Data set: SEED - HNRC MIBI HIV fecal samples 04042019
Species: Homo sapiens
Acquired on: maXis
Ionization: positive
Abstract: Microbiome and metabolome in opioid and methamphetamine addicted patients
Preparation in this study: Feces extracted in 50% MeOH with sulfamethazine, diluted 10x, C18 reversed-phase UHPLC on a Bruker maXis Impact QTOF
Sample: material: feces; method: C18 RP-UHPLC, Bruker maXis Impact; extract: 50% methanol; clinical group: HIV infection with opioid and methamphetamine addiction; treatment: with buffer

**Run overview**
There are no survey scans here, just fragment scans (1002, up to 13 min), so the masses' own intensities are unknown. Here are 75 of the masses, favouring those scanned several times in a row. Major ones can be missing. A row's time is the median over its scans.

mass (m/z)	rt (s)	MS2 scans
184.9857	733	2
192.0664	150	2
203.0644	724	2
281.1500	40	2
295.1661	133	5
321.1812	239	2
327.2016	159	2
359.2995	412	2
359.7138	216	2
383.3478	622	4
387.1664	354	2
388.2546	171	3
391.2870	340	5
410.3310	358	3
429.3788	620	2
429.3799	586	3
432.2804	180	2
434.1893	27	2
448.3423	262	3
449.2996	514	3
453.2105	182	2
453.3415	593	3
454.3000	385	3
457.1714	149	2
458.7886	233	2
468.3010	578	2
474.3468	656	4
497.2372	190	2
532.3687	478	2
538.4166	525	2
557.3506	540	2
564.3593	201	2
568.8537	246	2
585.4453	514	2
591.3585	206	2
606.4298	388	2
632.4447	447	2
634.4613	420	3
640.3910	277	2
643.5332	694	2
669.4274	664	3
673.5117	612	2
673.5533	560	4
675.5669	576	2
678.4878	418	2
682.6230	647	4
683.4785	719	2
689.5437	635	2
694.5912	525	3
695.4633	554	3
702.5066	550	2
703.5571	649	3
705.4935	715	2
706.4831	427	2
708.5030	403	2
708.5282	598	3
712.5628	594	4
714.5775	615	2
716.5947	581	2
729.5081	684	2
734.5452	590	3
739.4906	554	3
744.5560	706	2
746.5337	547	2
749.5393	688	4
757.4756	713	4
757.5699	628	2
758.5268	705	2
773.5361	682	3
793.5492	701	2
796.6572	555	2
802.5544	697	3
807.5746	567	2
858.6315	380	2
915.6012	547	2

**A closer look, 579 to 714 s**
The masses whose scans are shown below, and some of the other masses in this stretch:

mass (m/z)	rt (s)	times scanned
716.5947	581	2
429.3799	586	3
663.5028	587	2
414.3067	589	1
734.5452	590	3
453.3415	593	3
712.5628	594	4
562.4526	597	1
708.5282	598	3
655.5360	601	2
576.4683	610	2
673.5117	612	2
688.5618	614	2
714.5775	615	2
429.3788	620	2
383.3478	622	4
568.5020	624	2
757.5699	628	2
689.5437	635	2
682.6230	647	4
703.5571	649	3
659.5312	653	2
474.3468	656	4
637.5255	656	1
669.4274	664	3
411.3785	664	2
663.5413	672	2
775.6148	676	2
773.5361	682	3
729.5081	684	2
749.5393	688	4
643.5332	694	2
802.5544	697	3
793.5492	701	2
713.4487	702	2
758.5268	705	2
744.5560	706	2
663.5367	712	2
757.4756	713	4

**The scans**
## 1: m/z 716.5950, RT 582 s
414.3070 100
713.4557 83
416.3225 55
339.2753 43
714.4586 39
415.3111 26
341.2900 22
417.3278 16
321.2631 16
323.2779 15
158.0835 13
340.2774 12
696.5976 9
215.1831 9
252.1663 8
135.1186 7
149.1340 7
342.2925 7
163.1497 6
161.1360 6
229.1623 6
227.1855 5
By mass alone: 163.1497 C12H19+, 149.1340 C11H17+, 135.1186 C10H15+.

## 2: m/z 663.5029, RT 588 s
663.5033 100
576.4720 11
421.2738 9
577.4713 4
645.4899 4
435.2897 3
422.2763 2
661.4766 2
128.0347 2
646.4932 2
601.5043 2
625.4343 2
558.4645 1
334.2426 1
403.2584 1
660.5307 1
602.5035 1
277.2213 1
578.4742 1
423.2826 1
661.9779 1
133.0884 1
Losses from the precursor: H2O to 645.4899. By mass alone: 128.0347 C5H6NO3+.

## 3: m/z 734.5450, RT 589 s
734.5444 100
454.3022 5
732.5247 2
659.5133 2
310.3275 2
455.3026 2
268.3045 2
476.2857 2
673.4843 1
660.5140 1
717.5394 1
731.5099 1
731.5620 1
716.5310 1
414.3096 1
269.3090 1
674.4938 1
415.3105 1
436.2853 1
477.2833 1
Losses from the precursor: H2O to 716.5310, C2H5NO2 to 659.5133.

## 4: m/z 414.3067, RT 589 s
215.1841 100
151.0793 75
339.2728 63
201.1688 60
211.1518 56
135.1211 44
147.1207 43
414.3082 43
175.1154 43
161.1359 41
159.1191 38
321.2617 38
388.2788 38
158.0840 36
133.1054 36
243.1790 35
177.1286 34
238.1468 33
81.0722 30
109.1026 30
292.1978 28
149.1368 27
Losses from the precursor: C2H5NO2 to 339.2728. By mass alone: 109.1026 C8H13+. Formula candidates: C23H44NO3S+, score 0.09.

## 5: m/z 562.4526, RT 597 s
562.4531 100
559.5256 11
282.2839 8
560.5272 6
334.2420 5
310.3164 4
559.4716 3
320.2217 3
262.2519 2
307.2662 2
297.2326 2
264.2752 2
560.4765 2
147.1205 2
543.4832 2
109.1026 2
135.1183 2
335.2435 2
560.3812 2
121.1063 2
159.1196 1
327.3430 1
By mass alone: 135.1183 C10H15+, 109.1026 C8H13+.

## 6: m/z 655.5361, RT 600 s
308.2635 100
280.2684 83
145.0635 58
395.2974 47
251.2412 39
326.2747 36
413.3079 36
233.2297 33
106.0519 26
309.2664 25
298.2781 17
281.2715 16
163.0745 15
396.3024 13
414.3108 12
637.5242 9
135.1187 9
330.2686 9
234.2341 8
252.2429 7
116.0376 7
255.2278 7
Tentative composition C42H71O5+. This scan alone may not settle the call. Much of the strong signal is not assigned to this ion.

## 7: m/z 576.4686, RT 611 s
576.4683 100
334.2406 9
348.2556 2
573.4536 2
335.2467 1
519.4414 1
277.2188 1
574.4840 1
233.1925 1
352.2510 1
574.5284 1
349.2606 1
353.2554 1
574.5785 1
Tentative composition C35H62NO5+. This scan alone may not settle the call. Estimated probability 0.67.
Peak formulas, by exact mass: 576.4683 C35H62NO5+ precursor | 519.4414 C33H59O4+ | 352.2510 C20H34NO4+ | 348.2556 C21H34NO3+ | 334.2406 C20H32NO3+ | 277.2188 C18H29O2+ | 233.1925 C16H25O+

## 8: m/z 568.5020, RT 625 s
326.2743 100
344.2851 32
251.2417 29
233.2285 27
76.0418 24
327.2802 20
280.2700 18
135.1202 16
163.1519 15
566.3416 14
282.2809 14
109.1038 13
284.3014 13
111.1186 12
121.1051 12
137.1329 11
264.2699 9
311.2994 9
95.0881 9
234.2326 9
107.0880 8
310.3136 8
By mass alone: 137.1329 C10H17+, 111.1186 C8H15+.

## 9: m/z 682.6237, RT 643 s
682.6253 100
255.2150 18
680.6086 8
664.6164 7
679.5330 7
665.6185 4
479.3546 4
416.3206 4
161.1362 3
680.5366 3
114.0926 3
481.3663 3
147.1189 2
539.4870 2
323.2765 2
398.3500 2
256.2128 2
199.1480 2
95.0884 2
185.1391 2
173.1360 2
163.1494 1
Losses from the precursor: H2O to 664.6164. By mass alone: 163.1494 C12H19+.

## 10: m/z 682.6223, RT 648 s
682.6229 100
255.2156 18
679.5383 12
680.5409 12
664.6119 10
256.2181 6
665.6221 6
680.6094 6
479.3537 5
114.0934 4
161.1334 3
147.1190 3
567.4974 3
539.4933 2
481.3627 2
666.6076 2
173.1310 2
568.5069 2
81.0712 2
Losses from the precursor: H2O to 664.6119. By mass alone: 161.1334 C12H17+, 81.0712 C6H9+.

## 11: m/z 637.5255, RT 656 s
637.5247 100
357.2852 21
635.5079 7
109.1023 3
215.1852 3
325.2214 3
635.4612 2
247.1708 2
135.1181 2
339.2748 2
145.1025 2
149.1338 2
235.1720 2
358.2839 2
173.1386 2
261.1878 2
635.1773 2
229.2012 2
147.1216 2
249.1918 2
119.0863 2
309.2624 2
By mass alone: 149.1338 C11H17+, 145.1025 C11H13+, 135.1181 C10H15+, 119.0863 C9H11+, 109.1023 C8H13+.

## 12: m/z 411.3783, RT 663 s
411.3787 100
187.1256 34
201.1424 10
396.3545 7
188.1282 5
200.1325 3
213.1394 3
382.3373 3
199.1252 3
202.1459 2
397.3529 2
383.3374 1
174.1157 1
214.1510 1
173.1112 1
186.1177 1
Tentative composition C28H47N2+. This scan alone may not settle the call.

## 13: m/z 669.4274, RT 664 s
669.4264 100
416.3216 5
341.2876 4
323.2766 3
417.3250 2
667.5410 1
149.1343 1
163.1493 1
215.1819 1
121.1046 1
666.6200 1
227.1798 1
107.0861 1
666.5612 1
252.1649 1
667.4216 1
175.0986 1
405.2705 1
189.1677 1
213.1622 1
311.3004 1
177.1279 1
By mass alone: 163.1493 C12H19+, 149.1343 C11H17+, 107.0861 C8H11+.

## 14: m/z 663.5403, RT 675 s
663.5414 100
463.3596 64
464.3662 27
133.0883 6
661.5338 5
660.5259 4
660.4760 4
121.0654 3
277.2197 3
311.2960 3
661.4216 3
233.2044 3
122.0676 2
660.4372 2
Formula candidates: C36H76N2O6P+, score 0.09.

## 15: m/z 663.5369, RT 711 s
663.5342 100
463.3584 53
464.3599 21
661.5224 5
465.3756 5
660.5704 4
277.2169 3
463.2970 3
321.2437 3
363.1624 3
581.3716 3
Formula candidates: C37H76O7P+, score 0.38.

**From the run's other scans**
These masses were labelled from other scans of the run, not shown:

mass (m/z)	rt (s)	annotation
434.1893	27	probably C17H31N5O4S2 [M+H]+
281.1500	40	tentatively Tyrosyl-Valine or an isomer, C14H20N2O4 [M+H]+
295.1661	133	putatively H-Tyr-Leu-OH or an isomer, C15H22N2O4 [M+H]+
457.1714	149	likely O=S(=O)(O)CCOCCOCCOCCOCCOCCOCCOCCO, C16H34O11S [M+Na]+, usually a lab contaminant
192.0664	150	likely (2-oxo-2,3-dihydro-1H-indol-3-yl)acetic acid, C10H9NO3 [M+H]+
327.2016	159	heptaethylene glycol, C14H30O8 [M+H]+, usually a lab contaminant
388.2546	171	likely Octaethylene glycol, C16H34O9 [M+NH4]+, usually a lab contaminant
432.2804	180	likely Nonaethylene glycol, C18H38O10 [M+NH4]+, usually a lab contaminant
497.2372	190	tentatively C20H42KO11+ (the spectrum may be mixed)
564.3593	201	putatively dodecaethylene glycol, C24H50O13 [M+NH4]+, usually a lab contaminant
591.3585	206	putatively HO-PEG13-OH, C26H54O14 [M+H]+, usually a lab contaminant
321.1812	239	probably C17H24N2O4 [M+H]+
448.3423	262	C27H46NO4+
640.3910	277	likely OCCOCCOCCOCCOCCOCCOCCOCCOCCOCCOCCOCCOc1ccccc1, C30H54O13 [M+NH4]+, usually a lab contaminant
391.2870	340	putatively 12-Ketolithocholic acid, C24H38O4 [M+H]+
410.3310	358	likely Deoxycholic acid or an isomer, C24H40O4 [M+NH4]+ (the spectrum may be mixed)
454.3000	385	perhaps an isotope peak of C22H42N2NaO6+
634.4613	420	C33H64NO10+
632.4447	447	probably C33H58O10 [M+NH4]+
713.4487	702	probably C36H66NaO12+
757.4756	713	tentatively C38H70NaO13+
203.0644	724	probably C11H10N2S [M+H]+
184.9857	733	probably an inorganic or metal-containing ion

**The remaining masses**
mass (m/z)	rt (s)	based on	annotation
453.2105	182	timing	probably [M+K]+ of the molecule that gives 432.2804 (likely Nonaethylene glycol), usually a lab contaminant
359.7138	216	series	probably an ethoxylated polymer, in a series with steps of C2H4O
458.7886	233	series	probably an ethoxylated polymer, in a series with steps of C2H4O
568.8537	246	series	probably an ethoxylated polymer, in a series with steps of C2H4O
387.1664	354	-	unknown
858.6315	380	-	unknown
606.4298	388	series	probably an ethoxylated polymer, in a series with steps of C2H4O
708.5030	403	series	probably an ethoxylated polymer, in a series with steps of C2H4O
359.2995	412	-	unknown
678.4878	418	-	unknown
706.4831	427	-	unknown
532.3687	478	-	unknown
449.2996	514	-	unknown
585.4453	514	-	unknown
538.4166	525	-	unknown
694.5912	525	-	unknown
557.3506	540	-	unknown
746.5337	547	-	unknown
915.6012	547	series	probably an ethoxylated polymer, in a series with steps of C2H4O
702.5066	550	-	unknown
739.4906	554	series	probably an ethoxylated polymer, in a series with steps of C2H4O
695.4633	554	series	probably an ethoxylated polymer, in a series with steps of C2H4O
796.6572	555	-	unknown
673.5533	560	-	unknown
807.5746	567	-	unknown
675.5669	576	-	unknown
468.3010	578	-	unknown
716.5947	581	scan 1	unknown
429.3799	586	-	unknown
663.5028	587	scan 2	unknown
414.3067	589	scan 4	unknown
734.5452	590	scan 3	unknown
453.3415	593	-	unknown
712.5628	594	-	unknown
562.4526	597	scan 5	unknown
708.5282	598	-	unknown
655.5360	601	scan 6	tentatively C42H71O5+ (the spectrum may be mixed)
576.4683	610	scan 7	tentatively C35H62NO5+
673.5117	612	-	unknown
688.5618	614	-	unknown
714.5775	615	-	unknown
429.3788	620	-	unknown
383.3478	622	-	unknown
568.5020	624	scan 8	unknown
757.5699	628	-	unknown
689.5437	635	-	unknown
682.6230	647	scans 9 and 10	unknown
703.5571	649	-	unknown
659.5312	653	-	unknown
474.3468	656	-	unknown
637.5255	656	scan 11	unknown
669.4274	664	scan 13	unknown
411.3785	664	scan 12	tentatively C28H47N2+
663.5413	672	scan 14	unknown
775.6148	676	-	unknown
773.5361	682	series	probably an ethoxylated polymer, in a series with steps of C2H4O
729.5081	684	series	probably an ethoxylated polymer, in a series with steps of C2H4O
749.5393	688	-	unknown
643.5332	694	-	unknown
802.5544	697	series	probably an ethoxylated polymer, in a series with steps of C2H4O
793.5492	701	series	probably an ethoxylated polymer, in a series with steps of C2H4O
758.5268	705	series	probably an ethoxylated polymer, in a series with steps of C2H4O
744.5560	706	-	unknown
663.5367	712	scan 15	unknown
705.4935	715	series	probably an ethoxylated polymer, in a series with steps of C2H4O
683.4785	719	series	probably an ethoxylated polymer, in a series with steps of C2H4O

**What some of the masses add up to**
- At 180 s, 2 masses probably come from one molecule, likely Nonaethylene glycol (C18H38O10), usually a lab contaminant: 432.2804 [M+NH4]+ and 453.2105 [M+K]+.